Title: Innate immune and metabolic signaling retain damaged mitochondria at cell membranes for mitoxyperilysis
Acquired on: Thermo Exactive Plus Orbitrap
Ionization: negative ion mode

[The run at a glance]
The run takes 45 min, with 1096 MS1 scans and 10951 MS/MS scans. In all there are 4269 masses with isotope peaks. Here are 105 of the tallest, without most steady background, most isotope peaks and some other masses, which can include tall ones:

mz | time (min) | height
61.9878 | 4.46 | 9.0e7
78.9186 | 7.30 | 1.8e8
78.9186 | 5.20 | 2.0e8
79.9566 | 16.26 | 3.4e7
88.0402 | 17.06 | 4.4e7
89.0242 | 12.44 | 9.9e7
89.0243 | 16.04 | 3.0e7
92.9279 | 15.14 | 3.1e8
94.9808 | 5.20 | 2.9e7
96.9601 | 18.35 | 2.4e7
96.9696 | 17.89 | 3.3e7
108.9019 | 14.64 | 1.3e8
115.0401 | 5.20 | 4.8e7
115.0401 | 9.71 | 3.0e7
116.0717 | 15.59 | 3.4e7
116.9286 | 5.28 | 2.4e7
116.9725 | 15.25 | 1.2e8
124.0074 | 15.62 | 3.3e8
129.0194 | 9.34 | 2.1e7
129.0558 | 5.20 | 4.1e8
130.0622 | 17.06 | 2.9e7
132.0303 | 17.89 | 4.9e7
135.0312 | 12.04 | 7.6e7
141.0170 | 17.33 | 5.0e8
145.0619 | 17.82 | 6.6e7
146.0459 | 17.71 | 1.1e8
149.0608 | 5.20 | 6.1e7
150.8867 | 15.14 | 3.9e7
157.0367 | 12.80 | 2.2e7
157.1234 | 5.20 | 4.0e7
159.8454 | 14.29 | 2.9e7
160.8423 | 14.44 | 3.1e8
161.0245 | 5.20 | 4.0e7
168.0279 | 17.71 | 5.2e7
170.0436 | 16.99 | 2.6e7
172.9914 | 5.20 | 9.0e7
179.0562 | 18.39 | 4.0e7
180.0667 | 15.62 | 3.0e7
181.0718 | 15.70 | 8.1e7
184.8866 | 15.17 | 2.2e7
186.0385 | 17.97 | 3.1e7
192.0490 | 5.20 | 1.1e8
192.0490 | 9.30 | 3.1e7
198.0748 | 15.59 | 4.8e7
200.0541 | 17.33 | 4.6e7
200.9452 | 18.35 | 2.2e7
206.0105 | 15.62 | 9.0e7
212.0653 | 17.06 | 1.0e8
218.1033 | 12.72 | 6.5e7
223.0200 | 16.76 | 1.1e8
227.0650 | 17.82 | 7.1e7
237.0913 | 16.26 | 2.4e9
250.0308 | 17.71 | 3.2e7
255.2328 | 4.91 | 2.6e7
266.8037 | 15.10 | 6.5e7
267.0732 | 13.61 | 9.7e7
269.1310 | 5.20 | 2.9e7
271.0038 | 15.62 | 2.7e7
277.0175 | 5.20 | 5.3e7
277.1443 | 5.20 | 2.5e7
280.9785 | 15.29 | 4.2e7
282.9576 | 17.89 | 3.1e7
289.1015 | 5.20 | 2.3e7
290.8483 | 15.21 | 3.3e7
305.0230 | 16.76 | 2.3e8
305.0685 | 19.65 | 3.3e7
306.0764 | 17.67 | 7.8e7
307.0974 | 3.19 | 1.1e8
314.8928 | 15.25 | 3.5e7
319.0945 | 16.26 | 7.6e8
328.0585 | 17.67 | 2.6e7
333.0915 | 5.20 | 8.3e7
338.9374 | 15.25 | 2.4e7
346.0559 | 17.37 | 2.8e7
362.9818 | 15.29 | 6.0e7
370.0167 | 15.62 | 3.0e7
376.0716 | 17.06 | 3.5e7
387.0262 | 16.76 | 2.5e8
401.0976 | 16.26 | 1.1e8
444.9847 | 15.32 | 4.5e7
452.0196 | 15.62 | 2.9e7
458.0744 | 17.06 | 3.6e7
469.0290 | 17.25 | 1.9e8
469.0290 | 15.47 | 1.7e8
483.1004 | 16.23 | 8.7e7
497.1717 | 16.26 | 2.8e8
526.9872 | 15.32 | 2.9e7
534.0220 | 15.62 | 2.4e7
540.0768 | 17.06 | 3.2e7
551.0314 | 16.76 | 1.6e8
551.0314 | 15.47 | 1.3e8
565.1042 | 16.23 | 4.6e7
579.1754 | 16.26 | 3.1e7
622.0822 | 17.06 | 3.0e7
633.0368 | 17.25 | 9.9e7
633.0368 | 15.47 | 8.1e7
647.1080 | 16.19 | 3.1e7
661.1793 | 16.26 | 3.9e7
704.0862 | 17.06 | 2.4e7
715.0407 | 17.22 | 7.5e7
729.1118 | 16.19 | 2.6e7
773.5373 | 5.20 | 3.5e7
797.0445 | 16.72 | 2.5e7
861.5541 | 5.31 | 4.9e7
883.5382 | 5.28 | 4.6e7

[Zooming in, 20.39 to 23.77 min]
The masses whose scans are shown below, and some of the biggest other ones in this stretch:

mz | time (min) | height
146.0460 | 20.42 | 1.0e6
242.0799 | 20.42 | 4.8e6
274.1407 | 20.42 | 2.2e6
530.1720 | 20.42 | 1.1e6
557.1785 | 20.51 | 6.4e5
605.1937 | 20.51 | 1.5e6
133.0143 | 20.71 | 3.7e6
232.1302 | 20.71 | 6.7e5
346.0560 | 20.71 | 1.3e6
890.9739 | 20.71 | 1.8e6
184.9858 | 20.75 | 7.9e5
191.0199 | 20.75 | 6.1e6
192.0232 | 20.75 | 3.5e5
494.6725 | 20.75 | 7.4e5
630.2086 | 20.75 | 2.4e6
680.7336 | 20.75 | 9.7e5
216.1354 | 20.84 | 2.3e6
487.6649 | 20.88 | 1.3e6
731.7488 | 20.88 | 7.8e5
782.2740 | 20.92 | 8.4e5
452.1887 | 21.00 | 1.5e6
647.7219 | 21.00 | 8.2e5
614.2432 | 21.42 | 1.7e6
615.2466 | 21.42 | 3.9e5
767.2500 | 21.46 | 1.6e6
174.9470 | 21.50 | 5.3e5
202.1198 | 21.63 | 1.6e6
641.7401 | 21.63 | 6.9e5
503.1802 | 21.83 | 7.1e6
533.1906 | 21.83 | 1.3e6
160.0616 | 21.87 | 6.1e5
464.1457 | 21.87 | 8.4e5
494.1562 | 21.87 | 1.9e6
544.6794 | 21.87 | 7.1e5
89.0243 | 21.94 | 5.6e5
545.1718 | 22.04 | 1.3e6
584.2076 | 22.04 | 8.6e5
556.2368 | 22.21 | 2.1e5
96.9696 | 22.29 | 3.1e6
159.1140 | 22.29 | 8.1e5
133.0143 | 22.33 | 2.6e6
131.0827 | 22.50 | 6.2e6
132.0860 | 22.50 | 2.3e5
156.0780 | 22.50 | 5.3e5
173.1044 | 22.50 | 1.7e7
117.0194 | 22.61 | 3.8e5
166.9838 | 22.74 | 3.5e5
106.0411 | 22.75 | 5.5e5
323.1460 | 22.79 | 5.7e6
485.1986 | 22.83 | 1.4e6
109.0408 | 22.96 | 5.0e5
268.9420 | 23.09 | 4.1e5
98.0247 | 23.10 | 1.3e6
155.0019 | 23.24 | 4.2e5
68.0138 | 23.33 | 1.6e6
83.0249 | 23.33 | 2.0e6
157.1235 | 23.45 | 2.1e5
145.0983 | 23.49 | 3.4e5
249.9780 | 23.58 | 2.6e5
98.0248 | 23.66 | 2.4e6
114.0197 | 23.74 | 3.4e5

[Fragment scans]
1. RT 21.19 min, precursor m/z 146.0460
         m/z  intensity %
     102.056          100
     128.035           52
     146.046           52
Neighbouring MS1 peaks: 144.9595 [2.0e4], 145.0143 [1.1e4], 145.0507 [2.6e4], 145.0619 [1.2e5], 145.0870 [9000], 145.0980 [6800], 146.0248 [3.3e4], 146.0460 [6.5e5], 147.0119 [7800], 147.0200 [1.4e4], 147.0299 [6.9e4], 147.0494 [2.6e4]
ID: Losses from the precursor: H2O to 128.035, CO2 to 102.056. Tentatively glutamic acid, NC(CCC(=O)O)C(=O)O (C5H9NO4, [M-H]-). Estimated probability 0.56.
Structure candidates for C5H9NO4 [M-H]-, most likely first:
- glutamic acid, NC(CCC(=O)O)C(=O)O (0.56)
- other (0.44)

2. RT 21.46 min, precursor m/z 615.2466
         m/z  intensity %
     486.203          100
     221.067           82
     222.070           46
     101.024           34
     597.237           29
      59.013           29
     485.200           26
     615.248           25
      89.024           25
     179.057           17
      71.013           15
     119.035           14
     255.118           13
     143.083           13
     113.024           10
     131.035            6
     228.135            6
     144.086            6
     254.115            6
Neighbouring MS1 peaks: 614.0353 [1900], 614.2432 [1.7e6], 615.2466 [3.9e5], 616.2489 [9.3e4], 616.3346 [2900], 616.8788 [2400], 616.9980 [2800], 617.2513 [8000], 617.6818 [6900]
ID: Losses from the precursor: H2O to 597.237, C5H7NO3 to 486.203. Ion C23H40N3O16-, likely [M-H]- of C23H41N3O16; structure open. The selected precursor is its M+1 isotope peak. Estimated probability 0.72.

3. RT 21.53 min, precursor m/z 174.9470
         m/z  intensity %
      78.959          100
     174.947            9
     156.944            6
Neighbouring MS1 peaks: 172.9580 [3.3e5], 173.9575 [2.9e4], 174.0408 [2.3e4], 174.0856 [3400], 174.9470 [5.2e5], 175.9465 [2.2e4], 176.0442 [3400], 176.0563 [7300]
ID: Reads as inorganic or metal-containing ion. Estimated probability 0.80.

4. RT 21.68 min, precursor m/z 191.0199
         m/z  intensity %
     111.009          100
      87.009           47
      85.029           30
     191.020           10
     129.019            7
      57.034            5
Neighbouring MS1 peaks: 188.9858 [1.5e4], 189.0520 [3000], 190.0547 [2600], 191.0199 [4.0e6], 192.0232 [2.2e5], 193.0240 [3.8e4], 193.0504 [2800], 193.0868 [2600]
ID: Assigned product ions: 111.009 C5H3O3-, 87.009 C3H3O3-, 85.029 C4H5O2-. [M-H]- of Citric acid (C6H8O7); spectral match. O=C(O)CC(O)(CC(=O)O)C(=O)O

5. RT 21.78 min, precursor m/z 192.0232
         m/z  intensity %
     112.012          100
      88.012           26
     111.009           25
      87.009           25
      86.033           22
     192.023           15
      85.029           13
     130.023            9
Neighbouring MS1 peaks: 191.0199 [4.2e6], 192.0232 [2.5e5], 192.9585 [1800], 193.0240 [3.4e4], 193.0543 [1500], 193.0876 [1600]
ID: Composition C6H7O7-; not identified further. The selected precursor is its M+1 isotope peak.

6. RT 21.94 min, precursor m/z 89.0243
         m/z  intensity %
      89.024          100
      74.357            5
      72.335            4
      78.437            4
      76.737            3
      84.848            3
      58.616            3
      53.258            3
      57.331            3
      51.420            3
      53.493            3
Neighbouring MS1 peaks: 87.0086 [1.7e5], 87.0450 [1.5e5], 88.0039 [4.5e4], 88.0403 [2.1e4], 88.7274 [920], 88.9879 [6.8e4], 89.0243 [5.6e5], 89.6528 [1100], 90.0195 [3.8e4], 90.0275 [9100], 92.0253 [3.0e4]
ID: Ion formula probably C3H5O3-. A better scan would help confirm this.

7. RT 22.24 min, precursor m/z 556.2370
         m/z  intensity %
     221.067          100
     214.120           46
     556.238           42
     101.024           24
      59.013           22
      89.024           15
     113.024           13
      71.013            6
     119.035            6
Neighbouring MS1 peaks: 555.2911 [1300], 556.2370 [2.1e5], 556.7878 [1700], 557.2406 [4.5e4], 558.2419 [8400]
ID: Small ions: 119.035 C4H7O4-, 113.024 C5H5O3-, 101.024 C4H5O3-, 89.024 C3H5O3-, 71.013 C3H3O2-.

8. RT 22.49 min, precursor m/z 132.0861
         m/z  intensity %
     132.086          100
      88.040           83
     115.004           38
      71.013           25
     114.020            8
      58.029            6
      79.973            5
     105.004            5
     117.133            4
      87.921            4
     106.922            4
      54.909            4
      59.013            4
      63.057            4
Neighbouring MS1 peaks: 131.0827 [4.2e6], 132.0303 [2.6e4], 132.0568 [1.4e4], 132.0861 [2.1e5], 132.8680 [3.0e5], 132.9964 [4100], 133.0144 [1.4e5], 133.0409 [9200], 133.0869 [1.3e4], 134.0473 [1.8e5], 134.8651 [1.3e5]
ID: Tentatively Ornithine, NCCCC(N)C(=O)O (C5H12N2O2, [M-H]-). The selected precursor is its M+1 isotope peak. Estimated probability 0.67.

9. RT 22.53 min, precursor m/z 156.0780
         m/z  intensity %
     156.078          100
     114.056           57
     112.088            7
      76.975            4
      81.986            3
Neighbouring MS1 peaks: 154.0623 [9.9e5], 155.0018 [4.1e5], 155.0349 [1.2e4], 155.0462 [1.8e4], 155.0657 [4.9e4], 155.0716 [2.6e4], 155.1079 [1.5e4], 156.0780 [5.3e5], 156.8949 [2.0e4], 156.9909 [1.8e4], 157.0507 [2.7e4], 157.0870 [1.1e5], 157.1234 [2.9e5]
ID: Losses from the precursor: CO2 to 112.088. Ion C6H10N3O2-, likely [M-H]- of C6H11N3O2; structure open. Estimated probability 0.90.

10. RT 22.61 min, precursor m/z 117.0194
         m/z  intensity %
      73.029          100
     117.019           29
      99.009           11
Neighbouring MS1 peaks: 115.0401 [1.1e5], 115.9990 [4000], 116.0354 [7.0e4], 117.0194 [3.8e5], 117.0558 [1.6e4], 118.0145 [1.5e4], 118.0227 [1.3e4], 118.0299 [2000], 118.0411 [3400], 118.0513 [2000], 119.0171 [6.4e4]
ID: Losses from the precursor: H2O to 99.009, CO2 to 73.029. [M-H]- of C4H6O4, probably Succinic acid, O=C(O)CCC(=O)O. Estimated probability 0.78.
Structure candidates for C4H6O4 [M-H]-, most likely first:
- Succinic acid, O=C(O)CCC(=O)O (0.78)
- other (0.22)

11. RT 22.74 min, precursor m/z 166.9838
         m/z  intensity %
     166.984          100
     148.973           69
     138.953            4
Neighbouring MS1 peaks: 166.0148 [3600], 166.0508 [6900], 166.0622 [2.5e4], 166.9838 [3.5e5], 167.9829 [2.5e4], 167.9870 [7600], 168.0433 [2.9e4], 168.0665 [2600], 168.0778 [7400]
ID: Likely iron adduct ion: FeC3H11O2S-. A better scan would help confirm this. Estimated probability 0.80.

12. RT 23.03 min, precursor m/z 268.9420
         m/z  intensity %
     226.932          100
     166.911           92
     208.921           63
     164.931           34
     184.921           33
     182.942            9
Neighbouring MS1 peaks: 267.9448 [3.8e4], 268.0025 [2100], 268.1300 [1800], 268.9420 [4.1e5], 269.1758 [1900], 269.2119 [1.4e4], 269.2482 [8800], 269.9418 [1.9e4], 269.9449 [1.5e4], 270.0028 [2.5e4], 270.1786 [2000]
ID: Reads as inorganic or metal-containing ion. Estimated probability 0.80.

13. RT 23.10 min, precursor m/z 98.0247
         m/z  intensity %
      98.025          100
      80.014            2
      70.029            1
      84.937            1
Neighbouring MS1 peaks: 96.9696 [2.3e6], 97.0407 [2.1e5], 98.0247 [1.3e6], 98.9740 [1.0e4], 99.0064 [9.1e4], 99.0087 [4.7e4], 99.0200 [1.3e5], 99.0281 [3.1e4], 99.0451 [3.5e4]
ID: Losses from the precursor: H2O to 80.014, CO to 70.029. Ion C4H4NO2-, likely [M-H]- of C4H5NO2; structure open. Estimated probability 0.83.
Structure candidates for C4H5NO2 [M-H]-, most likely first:
- Dihydromaleimide, O=C1C=CC(O)N1 (0.27)
- 3-hydroxy-1,3-dihydropyrrol-2-one, O=C1NC=CC1O (in silico) (0.03)
- other (0.70)

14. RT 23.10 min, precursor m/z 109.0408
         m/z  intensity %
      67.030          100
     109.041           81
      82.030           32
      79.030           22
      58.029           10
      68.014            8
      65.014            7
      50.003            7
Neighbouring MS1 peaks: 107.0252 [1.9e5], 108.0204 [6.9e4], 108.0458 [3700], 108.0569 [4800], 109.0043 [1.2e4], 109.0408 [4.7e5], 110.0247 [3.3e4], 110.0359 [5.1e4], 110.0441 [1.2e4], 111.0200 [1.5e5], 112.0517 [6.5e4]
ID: Ion C5H5N2O-, likely [M-H]- of C5H6N2O; structure open. Estimated probability 0.97.
Structure candidates for C5H6N2O [M-H]-, most likely first:
- N-[(Z)-2-cyanoethenyl]acetamide, CC(=O)NC=CC#N (0.50)
- N-(1-cyanoethenyl)acetamide, C=C(C#N)NC(C)=O (0.12)
- 1-Acetylimidazole, CC(=O)n1ccnc1 (0.04)
- other (0.34)

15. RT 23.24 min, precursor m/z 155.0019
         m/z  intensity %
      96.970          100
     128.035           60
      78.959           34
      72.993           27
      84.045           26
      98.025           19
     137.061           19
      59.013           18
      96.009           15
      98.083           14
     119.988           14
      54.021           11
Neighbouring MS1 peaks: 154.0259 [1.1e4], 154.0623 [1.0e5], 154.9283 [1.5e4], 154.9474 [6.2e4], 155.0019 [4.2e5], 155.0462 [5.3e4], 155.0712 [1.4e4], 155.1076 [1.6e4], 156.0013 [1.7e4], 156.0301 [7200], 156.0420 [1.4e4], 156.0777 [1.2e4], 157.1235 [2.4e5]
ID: Reads as inorganic or metal-containing ion. A better scan would help confirm this. Estimated probability 0.78.

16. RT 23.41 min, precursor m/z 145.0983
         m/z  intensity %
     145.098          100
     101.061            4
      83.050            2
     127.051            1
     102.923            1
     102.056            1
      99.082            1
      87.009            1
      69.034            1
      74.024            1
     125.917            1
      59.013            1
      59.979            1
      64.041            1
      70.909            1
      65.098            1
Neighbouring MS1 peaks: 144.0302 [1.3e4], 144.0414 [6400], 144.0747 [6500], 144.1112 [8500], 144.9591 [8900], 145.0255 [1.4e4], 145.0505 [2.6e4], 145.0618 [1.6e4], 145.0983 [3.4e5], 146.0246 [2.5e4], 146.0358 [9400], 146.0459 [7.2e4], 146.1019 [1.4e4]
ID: Composition C6H13N2O2-; not identified further. Estimated probability 0.91.

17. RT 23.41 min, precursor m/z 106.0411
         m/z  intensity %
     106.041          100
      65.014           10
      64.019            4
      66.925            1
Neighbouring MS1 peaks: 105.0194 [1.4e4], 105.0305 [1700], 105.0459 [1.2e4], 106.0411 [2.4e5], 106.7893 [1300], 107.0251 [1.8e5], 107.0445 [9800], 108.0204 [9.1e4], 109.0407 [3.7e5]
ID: Assigned ions: 65.014 C3HN2-, 64.019 C4H2N-. Ion C5H4N3-, likely [M-H]- of C5H5N3; structure open. Estimated probability 0.94.
Structure candidates for C5H5N3 [M-H]-, most likely first:
- 5H-imidazo[1,2-b]pyrazole, c1cn2[nH]ccc2n1 (0.12)
- 5-methyl-1H-pyrazole-3-carbonitrile, Cc1cc(C#N)n[nH]1 (0.03)
- other (0.85)

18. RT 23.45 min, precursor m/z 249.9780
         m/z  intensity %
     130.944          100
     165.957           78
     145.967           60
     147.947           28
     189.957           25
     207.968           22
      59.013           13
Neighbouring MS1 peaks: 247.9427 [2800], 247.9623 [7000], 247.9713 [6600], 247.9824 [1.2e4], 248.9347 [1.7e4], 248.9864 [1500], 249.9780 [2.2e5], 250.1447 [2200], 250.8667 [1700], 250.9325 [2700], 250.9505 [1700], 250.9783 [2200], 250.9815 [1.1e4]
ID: Reads as inorganic or metal-containing ion. Estimated probability 0.80.

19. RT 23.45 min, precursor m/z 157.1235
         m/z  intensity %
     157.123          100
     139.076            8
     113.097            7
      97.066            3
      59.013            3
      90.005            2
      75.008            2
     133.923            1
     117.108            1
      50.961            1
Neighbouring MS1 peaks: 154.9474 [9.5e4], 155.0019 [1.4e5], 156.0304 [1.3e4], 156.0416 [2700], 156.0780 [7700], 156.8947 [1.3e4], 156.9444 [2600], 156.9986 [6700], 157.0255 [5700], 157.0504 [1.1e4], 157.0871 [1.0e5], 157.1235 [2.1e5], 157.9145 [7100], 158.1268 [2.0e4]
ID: Composition C9H17O2-; not identified further. A better scan would help confirm this.

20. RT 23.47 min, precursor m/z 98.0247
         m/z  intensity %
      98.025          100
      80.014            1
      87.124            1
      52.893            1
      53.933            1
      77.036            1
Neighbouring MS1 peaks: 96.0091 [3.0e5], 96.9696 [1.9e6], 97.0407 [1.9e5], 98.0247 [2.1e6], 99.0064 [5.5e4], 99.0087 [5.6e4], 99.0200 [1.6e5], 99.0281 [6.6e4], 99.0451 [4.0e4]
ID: Losses from the precursor: H2O to 80.014. Ion C4H4NO2-, likely [M-H]- of C4H5NO2; structure open.

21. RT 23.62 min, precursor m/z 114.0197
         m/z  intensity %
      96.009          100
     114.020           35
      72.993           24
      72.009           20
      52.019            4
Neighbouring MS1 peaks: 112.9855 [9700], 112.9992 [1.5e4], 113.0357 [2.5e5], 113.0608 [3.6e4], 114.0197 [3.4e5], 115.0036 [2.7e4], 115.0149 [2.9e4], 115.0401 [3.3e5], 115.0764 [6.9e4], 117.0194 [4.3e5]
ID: Composition C4H4NO3-; not identified further. Estimated probability 1.00.

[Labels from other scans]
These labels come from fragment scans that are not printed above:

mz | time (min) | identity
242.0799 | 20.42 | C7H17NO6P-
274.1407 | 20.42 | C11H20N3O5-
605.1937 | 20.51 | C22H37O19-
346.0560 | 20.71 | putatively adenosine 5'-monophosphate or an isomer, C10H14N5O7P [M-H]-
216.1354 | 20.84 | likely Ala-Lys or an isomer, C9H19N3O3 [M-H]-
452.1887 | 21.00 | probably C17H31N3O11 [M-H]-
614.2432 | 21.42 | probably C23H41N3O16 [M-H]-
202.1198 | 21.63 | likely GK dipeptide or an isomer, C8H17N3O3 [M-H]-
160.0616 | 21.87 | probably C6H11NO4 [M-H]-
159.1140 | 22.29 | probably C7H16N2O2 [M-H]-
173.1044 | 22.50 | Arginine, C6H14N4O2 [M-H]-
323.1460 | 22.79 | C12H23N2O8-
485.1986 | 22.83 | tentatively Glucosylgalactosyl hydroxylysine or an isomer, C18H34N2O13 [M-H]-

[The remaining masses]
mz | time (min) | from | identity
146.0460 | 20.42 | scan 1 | tentatively glutamic acid, C5H9NO4 [M-H]-
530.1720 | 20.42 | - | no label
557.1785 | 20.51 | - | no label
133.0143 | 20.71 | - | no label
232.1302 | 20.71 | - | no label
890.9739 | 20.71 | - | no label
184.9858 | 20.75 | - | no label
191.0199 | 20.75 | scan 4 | putatively Citric acid, C6H8O7 [M-H]-
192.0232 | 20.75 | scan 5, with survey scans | probably an isotope peak of 191.0199
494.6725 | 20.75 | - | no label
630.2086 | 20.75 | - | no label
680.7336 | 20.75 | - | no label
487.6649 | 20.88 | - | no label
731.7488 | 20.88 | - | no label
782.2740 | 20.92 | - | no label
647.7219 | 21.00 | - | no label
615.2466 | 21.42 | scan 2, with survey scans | probably an isotope peak of 614.2432
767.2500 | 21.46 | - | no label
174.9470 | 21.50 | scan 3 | probably an inorganic or metal-containing ion
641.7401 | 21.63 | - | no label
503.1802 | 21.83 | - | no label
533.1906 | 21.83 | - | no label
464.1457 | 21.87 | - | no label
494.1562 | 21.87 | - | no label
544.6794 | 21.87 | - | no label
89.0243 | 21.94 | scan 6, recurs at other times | tentatively C3H5O3- (perhaps background, or a peak's tail)
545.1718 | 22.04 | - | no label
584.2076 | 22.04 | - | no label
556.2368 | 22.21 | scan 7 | no label
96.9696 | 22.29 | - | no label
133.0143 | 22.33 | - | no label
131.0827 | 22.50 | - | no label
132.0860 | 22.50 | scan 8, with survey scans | probably an isotope peak of 131.0827
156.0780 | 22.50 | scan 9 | probably C6H11N3O2 [M-H]-
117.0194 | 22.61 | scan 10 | likely Succinic acid, C4H6O4 [M-H]-
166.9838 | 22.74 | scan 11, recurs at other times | probably an iron adduct ion (perhaps background, or a peak's tail)
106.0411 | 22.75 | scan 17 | probably C5H5N3 [M-H]-
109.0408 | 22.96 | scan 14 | probably C5H6N2O [M-H]-
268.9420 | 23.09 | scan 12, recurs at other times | probably an inorganic or metal-containing ion (perhaps background, or a peak's tail)
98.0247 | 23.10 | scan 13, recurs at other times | probably C4H5NO2 [M-H]- (perhaps background, or a peak's tail)
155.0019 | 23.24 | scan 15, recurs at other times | probably an inorganic or metal-containing ion (perhaps background, or a peak's tail)
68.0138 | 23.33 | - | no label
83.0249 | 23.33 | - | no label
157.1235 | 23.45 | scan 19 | probably C9H17O2-
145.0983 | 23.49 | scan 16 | C6H13N2O2-
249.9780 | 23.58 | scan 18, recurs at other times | probably an inorganic or metal-containing ion (perhaps background, or a peak's tail)
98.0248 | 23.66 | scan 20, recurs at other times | probably C4H5NO2 [M-H]- (perhaps background, or a peak's tail)
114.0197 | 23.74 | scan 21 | C4H4NO3-